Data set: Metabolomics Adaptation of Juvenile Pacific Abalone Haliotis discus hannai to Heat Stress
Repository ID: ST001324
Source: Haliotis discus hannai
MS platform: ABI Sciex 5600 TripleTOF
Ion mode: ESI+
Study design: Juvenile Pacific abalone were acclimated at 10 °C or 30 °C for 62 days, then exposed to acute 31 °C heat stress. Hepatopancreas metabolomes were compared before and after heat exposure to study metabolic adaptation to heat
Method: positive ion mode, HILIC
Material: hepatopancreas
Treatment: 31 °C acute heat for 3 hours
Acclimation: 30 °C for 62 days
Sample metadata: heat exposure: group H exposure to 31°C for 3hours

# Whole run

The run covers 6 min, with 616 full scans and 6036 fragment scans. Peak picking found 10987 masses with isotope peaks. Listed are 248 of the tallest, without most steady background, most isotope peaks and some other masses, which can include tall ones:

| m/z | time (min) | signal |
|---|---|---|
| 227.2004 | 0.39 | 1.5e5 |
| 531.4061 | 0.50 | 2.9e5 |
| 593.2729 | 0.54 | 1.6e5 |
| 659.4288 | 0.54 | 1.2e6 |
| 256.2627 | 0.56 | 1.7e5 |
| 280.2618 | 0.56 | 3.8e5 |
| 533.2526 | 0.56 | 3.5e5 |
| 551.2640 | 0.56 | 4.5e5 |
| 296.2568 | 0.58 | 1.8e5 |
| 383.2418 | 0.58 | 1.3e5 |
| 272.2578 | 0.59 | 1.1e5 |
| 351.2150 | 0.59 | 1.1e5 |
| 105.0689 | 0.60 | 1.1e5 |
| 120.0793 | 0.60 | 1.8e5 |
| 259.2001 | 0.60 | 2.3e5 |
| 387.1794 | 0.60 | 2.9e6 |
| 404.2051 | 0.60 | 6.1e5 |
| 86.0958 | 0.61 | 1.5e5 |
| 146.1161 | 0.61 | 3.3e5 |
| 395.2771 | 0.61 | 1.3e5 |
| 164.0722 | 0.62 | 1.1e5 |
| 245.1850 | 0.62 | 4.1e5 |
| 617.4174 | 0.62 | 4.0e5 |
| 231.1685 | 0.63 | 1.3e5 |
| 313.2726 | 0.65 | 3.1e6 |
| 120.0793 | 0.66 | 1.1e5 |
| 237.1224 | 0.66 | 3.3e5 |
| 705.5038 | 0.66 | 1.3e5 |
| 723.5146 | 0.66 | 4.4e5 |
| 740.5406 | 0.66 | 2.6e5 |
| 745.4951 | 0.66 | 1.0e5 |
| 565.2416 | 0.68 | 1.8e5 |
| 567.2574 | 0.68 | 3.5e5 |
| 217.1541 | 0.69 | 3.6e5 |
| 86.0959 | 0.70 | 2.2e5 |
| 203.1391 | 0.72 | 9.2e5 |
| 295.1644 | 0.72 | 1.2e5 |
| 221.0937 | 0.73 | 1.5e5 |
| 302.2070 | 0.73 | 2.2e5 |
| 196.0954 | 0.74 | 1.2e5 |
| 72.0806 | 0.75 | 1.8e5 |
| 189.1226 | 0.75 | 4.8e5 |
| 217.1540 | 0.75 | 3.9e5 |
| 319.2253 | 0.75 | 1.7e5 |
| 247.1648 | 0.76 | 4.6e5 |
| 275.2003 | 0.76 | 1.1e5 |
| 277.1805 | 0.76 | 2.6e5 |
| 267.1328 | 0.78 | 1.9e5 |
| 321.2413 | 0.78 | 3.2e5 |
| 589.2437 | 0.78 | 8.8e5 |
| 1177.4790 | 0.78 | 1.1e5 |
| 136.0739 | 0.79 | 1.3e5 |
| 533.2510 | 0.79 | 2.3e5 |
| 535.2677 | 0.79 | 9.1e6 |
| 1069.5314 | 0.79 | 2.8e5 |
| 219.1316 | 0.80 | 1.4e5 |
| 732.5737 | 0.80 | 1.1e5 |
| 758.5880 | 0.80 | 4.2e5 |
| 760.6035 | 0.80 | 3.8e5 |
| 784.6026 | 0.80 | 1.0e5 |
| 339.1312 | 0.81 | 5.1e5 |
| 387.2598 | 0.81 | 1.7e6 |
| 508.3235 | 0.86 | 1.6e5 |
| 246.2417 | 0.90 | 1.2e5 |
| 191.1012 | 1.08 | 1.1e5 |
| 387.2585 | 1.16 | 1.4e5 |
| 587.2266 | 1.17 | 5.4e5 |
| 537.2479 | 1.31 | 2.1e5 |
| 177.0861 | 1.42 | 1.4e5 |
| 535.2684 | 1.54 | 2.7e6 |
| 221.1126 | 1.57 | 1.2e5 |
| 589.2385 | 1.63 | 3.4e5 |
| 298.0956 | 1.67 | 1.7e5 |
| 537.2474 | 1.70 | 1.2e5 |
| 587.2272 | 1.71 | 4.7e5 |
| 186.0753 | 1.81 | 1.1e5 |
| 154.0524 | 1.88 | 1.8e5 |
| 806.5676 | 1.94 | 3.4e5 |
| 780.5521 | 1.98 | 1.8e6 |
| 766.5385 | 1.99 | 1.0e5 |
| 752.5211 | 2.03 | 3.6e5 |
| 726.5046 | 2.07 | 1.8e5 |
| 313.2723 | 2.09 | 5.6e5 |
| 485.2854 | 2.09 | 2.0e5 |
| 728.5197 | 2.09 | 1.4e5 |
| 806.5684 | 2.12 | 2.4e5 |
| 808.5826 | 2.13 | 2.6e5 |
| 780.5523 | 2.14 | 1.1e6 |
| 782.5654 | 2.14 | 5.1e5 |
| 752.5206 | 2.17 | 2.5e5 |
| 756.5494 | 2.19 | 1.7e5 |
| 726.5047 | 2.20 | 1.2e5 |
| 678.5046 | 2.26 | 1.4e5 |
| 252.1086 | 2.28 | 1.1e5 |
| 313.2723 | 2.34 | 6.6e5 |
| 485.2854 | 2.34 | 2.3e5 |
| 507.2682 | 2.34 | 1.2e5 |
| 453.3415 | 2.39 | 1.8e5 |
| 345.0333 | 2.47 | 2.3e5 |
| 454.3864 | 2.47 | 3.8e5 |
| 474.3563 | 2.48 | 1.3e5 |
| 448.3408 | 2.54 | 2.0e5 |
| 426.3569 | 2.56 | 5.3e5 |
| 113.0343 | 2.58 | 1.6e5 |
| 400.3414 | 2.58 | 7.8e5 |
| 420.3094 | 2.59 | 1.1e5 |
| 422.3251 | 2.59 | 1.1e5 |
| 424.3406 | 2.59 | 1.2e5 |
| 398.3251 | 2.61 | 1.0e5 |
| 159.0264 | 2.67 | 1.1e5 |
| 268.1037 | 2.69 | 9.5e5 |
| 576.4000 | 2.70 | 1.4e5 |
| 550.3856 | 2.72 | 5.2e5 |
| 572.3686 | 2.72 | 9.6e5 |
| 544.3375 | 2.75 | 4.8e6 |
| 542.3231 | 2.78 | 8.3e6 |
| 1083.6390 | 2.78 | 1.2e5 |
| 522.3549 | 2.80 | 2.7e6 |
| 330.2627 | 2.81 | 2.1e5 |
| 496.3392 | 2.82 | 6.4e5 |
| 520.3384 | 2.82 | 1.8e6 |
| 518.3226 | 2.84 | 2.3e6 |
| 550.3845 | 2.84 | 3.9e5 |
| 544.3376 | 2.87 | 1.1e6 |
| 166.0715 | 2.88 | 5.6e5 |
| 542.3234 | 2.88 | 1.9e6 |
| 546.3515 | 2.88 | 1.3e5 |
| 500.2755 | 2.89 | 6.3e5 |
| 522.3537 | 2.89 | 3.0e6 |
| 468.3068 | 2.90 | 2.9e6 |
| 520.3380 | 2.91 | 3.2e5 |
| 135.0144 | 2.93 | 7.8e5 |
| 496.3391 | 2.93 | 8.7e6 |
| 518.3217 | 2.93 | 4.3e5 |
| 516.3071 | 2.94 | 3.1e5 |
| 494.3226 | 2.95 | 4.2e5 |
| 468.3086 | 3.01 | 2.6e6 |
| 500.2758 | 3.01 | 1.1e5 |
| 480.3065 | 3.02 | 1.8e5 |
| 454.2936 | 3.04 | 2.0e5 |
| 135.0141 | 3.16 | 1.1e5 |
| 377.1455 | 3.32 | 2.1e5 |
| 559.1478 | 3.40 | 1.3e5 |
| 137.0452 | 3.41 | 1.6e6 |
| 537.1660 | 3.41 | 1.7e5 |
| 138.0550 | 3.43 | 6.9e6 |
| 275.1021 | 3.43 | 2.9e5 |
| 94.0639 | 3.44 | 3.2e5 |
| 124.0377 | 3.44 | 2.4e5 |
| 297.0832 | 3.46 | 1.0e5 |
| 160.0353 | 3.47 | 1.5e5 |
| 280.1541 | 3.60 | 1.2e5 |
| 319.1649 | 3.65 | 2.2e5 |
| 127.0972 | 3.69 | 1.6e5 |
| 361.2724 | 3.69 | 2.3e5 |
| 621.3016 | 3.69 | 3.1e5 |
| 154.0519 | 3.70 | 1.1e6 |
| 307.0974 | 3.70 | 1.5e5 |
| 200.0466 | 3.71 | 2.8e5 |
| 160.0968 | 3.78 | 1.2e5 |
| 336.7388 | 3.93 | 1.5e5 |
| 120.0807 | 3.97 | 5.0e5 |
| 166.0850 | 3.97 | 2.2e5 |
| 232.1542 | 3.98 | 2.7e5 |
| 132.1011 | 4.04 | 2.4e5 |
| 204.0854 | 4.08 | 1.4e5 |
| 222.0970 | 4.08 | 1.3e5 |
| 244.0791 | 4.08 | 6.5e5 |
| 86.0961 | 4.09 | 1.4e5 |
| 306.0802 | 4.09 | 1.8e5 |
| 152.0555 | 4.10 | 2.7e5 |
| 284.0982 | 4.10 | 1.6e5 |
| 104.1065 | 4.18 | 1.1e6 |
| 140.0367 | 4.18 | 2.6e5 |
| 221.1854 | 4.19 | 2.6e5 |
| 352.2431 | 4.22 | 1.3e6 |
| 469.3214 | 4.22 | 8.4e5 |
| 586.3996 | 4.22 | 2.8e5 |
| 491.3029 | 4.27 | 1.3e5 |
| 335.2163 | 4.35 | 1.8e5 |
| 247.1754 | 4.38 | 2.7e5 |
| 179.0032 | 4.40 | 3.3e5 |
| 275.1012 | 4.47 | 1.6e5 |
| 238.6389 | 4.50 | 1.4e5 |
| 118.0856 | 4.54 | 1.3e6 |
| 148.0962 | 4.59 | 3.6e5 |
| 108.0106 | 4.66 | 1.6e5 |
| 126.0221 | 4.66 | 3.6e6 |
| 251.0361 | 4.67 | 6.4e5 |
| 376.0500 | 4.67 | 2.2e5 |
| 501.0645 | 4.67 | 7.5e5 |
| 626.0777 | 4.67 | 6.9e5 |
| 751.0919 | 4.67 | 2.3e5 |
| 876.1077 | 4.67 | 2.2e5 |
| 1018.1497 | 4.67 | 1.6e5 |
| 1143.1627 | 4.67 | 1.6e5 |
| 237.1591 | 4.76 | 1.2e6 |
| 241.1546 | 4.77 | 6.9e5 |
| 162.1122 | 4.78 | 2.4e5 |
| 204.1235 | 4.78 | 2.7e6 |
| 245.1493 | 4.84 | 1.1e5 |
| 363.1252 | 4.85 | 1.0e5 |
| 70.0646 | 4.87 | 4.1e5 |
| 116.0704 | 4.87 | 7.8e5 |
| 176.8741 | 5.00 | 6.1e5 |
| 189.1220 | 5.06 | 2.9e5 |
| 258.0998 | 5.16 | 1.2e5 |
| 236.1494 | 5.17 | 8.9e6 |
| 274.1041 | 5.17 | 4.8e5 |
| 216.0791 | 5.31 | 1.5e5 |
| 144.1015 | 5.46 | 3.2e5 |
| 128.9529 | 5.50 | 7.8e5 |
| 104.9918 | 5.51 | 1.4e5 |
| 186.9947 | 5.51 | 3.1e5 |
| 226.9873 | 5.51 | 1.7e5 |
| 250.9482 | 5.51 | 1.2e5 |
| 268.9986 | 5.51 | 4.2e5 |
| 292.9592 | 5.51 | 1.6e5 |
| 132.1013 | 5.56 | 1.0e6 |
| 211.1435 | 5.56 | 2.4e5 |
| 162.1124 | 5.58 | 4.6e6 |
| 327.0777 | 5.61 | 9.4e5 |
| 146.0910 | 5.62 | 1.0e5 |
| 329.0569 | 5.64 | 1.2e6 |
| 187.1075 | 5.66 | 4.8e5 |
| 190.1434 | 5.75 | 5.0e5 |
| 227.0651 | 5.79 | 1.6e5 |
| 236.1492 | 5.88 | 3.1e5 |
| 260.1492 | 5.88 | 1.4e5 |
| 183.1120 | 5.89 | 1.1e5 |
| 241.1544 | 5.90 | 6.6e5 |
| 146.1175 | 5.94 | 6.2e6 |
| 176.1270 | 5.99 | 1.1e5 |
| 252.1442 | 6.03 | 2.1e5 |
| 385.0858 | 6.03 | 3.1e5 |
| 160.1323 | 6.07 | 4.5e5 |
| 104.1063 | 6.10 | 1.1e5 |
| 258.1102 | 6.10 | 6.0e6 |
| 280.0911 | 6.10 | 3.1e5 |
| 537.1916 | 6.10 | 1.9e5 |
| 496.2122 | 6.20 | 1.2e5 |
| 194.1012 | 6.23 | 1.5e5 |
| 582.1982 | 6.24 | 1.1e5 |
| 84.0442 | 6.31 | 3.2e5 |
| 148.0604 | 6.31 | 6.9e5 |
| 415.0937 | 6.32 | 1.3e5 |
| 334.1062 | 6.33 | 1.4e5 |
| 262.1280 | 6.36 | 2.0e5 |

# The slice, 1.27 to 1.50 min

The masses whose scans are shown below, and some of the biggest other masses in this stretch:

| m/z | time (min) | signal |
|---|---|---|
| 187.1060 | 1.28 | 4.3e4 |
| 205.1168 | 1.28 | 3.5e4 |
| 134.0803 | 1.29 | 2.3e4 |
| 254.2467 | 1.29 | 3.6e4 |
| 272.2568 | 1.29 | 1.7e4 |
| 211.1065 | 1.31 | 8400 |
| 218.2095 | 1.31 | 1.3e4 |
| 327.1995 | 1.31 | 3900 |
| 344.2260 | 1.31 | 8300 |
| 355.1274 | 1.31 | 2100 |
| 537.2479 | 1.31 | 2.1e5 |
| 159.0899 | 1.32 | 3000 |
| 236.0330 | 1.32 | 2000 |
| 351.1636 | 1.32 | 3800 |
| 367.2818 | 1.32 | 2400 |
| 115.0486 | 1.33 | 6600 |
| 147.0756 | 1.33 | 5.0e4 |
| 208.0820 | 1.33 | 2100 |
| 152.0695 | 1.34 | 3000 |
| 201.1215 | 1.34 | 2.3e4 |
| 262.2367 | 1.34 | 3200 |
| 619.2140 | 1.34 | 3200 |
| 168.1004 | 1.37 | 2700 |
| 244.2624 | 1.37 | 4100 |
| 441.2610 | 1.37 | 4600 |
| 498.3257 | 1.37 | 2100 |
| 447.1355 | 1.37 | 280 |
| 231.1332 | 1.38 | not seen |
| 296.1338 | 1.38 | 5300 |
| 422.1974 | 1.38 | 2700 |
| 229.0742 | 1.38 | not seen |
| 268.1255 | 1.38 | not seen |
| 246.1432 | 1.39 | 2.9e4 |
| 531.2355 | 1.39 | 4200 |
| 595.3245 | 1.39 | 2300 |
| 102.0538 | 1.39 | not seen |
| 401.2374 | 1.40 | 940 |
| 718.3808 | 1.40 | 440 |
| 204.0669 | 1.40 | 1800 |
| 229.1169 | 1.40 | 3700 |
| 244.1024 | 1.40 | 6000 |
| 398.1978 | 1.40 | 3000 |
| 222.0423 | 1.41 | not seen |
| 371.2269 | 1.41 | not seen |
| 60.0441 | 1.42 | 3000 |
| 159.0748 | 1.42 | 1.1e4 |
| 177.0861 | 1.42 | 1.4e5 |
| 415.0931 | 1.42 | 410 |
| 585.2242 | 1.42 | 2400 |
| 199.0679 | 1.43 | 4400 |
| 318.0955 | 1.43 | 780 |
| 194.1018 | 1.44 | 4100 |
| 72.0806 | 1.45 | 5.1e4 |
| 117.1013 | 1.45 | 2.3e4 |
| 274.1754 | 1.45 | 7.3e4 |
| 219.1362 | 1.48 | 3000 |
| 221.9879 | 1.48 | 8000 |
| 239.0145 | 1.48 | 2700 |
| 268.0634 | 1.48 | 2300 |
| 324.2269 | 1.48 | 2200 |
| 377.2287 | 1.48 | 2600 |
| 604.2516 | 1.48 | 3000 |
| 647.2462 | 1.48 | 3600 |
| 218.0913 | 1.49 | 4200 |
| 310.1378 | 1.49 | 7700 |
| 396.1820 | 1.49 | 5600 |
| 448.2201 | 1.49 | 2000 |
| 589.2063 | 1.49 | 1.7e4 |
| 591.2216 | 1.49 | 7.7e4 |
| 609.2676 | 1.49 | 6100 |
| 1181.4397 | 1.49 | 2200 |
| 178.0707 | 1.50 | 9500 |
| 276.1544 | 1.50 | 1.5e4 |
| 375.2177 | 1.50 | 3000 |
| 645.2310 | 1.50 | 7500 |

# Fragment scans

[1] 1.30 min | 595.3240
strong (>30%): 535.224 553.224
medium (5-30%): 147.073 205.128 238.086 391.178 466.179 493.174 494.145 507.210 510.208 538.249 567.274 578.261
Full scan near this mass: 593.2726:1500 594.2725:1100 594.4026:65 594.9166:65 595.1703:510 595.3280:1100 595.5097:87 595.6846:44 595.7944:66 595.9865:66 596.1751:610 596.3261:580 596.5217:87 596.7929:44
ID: No formula scored well. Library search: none.

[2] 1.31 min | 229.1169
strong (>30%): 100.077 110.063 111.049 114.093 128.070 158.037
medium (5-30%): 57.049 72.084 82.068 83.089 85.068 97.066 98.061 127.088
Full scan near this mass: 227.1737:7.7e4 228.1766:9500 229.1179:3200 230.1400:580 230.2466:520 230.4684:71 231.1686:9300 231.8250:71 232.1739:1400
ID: The ion is C10H17N2O4+. This ion alone may not settle the call. Much of the strong signal is not assigned to this ion.

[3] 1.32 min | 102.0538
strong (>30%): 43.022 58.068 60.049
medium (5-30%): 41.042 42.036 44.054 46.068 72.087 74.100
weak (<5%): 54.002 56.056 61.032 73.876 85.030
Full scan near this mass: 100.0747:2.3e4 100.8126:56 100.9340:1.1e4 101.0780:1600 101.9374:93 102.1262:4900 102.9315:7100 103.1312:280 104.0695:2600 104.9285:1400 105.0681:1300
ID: Ion formula probably C4H8NO2+. May be an in-source fragment. Much of the strong signal is not assigned to this ion.

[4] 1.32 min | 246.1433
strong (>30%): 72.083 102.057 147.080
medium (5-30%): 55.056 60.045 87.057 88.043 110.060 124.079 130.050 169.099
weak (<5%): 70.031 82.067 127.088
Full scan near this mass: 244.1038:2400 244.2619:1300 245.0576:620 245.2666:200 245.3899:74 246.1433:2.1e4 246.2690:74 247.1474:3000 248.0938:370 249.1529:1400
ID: Likely formula C10H19N3O4 ([M+H]+, ion C10H20N3O4+). Much of the strong signal is not assigned to this ion.

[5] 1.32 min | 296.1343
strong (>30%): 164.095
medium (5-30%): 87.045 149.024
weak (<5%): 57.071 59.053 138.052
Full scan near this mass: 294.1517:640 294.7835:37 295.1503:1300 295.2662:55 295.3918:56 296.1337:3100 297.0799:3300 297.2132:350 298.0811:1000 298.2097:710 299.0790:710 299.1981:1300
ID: Likely formula C12H17N5O4 ([M+H]+, ion C12H18N5O4+). A better scan would help confirm this. Confidence 0.84.
Peaks:
57.071: C4H9+
87.045: C4H7O2+
149.024: C8H5O3+ loss of C4H13N5O
164.095: C7H10N5+ loss of C5H8O4
Possible structures for C12H17N5O4 [M+H]+ (probability):
N6,N6-Dimethyladenosine, CN(C)c1ncnc2c1ncn2C1OC(CO)C(O)C1O 22%
n6-ethyladenosine, CCNc1ncnc2c1ncn2C1OC(CO)C(O)C1O 4%
not listed 74%

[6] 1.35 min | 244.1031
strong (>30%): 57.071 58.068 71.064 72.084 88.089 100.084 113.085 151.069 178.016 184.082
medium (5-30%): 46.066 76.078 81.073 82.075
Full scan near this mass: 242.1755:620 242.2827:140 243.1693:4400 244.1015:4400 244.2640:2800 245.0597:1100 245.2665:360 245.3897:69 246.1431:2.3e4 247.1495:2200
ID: By mass alone: 76.078 C3H10NO+, 57.071 C4H9+, 46.066 C2H8N+. No formula scored well. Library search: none.

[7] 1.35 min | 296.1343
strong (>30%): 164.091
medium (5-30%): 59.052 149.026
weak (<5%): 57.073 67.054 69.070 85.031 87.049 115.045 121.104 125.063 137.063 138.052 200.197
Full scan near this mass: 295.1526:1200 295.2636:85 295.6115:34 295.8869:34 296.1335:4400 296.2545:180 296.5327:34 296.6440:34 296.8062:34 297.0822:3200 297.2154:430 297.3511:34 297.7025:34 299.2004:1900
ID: Likely formula C12H17N5O4 ([M+H]+, ion C12H18N5O4+). Confidence 0.90.
Peaks:
149.026: C8H5O3+ loss of C4H13N5O
Possible structures for C12H17N5O4 [M+H]+ (probability):
N6,N6-Dimethyladenosine, CN(C)c1ncnc2c1ncn2C1OC(CO)C(O)C1O 28%
n6-ethyladenosine, CCNc1ncnc2c1ncn2C1OC(CO)C(O)C1O 5%
not listed 67%

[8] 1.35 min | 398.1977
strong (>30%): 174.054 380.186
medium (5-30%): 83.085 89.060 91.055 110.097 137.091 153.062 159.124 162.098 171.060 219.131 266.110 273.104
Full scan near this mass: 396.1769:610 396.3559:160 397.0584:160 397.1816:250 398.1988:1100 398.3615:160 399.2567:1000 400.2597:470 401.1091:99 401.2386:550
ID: By mass alone: 91.055 C7H7+, 89.060 C4H9O2+, 83.085 C6H11+. No formula scored well. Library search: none.

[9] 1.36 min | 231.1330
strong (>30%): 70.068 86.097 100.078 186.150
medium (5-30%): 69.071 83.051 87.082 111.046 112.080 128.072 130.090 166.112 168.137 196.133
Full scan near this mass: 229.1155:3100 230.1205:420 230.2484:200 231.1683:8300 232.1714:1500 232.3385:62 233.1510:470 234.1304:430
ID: Likely formula C10H18N2O4 ([M+H]+, ion C10H19N2O4+). Confidence 0.81. Class: Carboxylic acids and derivatives.
Peaks:
69.071: C5H9+ loss of C5H10N2O4
83.051: C5H7O+ loss of C5H12N2O3
86.097: C5H12N+ loss of C5H7NO4
87.082: C5H11O+ loss of C5H8N2O3
100.078: C5H10NO+ loss of C5H9NO3
111.046: C6H7O2+ loss of C4H12N2O2
128.072: C6H10NO2+ loss of C4H9NO2

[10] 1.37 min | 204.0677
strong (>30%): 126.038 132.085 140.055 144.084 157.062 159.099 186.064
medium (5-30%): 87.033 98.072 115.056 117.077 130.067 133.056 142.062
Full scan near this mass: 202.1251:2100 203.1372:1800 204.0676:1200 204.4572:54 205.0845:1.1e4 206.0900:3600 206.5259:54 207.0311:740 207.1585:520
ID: By mass alone: 115.056 C9H7+. No formula scored well. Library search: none.

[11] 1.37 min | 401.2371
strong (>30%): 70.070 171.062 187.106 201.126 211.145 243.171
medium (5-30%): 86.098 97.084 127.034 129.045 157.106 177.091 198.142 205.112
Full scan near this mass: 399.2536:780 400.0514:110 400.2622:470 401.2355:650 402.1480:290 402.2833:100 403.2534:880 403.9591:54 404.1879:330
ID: Ion formula probably C18H33N4O6+. The call may need more than this one scan.

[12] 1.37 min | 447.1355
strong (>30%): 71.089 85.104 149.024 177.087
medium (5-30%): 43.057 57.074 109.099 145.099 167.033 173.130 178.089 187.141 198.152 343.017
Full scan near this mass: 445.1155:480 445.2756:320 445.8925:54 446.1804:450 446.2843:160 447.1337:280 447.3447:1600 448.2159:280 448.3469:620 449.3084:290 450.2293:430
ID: No formula scored well. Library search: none. The spectrum may be mixed.

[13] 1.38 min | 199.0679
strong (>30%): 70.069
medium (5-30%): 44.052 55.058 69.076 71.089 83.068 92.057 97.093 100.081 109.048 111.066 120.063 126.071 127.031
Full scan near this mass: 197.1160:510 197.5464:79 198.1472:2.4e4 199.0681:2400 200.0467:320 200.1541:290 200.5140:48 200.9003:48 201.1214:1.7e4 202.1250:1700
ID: No formula scored well. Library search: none.

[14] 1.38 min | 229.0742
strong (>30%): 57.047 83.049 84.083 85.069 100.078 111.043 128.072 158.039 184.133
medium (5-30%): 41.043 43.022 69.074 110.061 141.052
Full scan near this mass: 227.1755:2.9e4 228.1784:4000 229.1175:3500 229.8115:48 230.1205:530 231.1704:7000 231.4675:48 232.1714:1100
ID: By mass alone: 100.078 C5H10NO+, 84.083 C5H10N+. No formula scored well. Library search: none.

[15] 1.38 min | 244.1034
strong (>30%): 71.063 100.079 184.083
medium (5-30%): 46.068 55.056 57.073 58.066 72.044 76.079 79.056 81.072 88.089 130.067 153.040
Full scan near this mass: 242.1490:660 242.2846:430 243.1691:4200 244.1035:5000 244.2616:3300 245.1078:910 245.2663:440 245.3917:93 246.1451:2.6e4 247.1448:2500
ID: Precursor loses C2H4O2 to 184.083, C3H9NO2 to 153.040. By mass alone: 88.089 C3H10N3+, 81.072 C6H9+, 79.056 C6H7+, 72.044 C3H6NO+, 58.066 C3H8N+. No formula scored well. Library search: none.

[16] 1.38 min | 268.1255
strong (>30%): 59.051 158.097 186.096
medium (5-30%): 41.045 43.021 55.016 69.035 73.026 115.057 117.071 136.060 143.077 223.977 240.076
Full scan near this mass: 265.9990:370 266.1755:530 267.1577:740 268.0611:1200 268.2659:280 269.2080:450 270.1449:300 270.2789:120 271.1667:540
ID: The ion is C10H19N3NaO4+. This ion alone may not settle the call.

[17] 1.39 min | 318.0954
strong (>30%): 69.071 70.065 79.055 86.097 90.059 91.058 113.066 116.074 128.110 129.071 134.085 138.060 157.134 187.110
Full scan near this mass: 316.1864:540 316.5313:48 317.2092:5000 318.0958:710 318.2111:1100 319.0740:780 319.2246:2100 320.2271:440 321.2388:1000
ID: By mass alone: 86.097 C5H12N+, 79.055 C6H7+, 70.065 C4H8N+, 69.071 C5H9+. No formula scored well. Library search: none. The spectrum may be mixed.

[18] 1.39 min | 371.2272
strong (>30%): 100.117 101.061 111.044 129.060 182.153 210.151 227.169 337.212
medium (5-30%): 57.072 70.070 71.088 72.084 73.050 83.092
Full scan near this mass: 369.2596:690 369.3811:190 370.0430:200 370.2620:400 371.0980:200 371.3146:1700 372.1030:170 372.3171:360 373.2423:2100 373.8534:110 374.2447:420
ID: No formula scored well. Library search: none.

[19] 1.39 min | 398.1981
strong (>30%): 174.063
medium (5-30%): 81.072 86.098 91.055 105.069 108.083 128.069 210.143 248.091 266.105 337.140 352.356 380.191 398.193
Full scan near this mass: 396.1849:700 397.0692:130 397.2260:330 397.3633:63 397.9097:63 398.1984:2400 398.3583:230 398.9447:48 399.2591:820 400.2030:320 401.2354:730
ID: Precursor loses H2O to 380.191. By mass alone: 108.083 C7H10N+, 86.098 C5H12N+, 81.072 C6H9+. No formula scored well. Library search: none.

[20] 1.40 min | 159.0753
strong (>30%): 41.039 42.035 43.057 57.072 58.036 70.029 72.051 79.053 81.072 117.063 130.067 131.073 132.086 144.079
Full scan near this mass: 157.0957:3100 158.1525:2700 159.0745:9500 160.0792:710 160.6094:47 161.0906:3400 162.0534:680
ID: By mass alone: 70.029 C3H4NO+, 42.035 C2H4N+, 41.039 C3H5+. No formula scored well. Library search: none.

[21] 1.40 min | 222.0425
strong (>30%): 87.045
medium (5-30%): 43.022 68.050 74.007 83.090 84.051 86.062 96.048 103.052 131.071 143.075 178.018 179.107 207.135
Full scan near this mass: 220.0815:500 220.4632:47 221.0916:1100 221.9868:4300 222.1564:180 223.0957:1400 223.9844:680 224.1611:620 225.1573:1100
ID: Ion formula probably C7H12NO5S+. Confidence 0.52.
Peaks:
68.050: C4H6N+ loss of C3H6O5S
74.007: C2H4NS+ loss of C5H8O5
86.062: C4H8NO+ loss of C3H4O4S
87.045: C4H7O2+ loss of C3H5NO3S
131.071: C6H11O3+ loss of CHNO2S
178.018: C5H8NO4S+ loss of C2H4O

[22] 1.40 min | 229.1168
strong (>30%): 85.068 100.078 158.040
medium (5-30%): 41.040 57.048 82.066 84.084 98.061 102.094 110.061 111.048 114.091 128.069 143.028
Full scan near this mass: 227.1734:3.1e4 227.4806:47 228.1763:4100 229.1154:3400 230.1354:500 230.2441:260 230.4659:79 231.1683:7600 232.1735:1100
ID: The ion is C10H17N2O4+. This ion alone may not settle the call. Much of the strong signal is not assigned to this ion.

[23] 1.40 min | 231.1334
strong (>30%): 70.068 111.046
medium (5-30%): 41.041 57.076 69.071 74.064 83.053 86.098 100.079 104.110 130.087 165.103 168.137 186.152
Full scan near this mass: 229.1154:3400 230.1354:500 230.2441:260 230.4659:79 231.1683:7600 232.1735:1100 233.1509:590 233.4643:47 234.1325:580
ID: Likely formula C10H18N2O4 ([M+H]+, ion C10H19N2O4+). Much of the strong signal is not assigned to this ion.

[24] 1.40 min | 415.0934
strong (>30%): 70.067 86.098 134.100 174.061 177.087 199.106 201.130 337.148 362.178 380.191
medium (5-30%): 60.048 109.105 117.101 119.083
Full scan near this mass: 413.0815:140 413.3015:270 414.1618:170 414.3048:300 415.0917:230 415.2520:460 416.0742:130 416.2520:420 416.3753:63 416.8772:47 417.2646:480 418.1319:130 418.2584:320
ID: By mass alone: 86.098 C5H12N+, 70.067 C4H8N+. No formula scored well. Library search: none. The spectrum may be mixed.

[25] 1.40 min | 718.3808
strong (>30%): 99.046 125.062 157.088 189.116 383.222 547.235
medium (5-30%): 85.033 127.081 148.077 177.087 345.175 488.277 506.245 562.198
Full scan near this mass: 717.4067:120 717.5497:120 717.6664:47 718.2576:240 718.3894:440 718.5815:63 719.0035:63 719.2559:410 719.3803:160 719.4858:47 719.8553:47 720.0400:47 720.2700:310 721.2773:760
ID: By mass alone: 125.062 C7H9O2+. No formula scored well. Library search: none.

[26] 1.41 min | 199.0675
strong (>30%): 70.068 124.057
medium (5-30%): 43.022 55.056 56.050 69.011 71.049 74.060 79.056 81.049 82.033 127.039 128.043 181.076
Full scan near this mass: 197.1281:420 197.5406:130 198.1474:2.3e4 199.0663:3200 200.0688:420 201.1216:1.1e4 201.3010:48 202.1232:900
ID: By mass alone: 74.060 C3H8NO+, 56.050 C3H6N+. No formula scored well. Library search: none.

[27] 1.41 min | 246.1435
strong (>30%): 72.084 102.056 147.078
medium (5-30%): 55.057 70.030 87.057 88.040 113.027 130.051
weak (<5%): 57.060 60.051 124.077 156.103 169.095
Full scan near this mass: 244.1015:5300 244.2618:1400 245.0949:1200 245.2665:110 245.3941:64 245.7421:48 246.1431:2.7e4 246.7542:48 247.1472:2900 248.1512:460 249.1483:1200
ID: Likely formula C10H19N3O4 ([M+H]+, ion C10H20N3O4+). Confidence 0.97. Class: Carboxylic acids and derivatives.
Peaks:
70.030: C3H4NO+ loss of C7H16N2O3
87.057: C3H7N2O+ loss of C7H13NO3
88.040: C3H6NO2+ loss of C7H14N2O2
102.056: C4H8NO2+ loss of C6H12N2O2
130.051: C5H8NO3+ loss of C5H12N2O
147.078: C5H11N2O3+ loss of C5H9NO
Possible structures for C10H19N3O4 [M+H]+ (probability):
H-Val-Gln-OH, CC(C)C(N)C(=O)NC(CCC(N)=O)C(=O)O 10%
COC(=O)C(CC(N)=O)NC(=O)C(N)C(C)C (in silico) 3%
not listed 87%

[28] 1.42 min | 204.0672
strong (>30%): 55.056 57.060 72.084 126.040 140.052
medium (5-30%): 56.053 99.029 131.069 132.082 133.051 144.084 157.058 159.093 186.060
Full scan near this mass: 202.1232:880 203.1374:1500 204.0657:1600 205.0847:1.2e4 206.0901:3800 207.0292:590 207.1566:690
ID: Ion formula probably C8H14NO3S+. The call may need more than this one scan. Much of the strong signal is not assigned to this ion.

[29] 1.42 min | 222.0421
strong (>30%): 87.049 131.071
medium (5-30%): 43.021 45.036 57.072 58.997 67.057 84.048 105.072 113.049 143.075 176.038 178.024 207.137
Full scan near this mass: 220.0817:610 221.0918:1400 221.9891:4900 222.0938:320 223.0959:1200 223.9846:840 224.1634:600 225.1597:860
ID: Precursor loses CH2O2 to 176.038. No formula scored well. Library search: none.

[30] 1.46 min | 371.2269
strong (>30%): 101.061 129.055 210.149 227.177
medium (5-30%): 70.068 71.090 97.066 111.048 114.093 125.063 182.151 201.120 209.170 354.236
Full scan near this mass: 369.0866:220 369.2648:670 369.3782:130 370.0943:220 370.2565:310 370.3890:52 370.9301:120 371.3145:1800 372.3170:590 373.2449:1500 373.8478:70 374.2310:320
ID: No formula scored well. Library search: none.

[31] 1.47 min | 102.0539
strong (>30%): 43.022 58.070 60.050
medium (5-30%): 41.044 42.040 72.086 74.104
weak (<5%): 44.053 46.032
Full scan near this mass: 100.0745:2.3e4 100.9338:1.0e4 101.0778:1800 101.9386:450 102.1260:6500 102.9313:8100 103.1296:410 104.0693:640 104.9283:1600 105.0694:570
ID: Ion formula probably C4H8NO2+. May be an in-source fragment. Much of the strong signal is not assigned to this ion.

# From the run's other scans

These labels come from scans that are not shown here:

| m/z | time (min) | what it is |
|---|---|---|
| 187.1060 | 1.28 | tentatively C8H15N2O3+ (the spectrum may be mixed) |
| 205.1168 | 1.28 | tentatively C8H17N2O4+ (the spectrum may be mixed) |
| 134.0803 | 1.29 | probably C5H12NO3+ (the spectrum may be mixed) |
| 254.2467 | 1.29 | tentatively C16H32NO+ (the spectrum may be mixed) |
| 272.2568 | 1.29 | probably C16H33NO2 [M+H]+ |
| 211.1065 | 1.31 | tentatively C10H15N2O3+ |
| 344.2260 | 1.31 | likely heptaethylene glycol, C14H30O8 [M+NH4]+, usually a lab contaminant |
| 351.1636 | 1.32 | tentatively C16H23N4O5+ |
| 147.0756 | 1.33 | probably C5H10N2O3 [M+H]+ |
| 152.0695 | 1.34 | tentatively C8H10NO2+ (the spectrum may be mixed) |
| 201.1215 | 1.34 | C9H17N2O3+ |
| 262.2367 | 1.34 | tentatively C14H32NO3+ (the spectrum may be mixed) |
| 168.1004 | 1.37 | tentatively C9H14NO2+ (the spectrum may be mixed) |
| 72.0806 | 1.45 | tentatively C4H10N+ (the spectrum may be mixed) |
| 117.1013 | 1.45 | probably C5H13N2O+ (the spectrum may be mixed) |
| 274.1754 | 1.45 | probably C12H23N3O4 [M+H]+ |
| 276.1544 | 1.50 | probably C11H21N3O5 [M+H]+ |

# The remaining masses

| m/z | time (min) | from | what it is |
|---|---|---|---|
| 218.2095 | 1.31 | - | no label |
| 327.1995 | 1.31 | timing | probably [M+H]+ of the molecule that gives 344.2260 (likely heptaethylene glycol), usually a lab contaminant |
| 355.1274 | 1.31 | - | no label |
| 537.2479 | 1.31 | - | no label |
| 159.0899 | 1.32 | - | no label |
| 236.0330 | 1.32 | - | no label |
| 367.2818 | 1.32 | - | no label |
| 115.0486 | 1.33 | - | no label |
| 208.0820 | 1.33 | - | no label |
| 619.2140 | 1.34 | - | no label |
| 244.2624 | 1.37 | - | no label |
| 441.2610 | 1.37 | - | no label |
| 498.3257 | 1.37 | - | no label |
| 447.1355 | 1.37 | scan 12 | no label |
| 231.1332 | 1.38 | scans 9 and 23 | probably C10H18N2O4 [M+H]+ (not in the survey scan, so doubtful) |
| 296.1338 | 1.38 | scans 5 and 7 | probably C12H17N5O4 [M+H]+ |
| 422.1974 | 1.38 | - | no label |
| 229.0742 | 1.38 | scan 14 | no label |
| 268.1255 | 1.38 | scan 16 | probably C10H19N3NaO4+ (not in the survey scan, so doubtful) |
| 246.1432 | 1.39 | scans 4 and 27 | probably C10H19N3O4 [M+H]+ (the spectrum may be mixed) |
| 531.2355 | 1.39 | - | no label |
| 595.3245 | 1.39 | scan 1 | no label |
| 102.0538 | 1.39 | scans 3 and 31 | tentatively C4H8NO2+ (the spectrum may be mixed) (not in the survey scan, so doubtful) |
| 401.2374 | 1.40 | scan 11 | tentatively C18H33N4O6+ |
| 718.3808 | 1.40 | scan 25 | no label |
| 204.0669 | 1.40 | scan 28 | tentatively C8H14NO3S+ (the spectrum may be mixed) |
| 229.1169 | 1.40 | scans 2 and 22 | probably C10H17N2O4+ (the spectrum may be mixed) |
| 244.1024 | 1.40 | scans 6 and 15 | no label |
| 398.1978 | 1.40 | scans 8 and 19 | no label |
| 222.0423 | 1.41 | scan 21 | tentatively C7H12NO5S+ (not in the survey scan, so doubtful) |
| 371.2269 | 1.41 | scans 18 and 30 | no label |
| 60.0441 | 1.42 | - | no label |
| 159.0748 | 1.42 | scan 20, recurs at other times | no label (perhaps background, or a peak's tail) |
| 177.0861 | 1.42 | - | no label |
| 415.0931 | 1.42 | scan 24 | no label |
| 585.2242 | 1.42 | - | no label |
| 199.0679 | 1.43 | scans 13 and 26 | no label |
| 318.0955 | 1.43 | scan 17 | no label |
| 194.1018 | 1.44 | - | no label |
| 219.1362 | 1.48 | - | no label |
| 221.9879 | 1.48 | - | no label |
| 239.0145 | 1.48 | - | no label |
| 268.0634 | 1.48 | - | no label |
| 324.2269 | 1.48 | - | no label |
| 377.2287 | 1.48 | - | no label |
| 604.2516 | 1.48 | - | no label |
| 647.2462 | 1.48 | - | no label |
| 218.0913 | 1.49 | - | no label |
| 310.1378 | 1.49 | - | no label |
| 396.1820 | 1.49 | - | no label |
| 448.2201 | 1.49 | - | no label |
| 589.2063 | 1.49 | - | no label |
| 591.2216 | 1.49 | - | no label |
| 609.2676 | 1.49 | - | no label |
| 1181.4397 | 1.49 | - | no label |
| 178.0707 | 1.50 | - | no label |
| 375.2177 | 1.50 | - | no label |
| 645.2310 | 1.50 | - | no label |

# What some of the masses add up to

- At 1.31 min, 2 masses probably come from one molecule, likely heptaethylene glycol (C14H30O8), usually a lab contaminant: 344.2260 [M+NH4]+ and 327.1995 [M+H]+.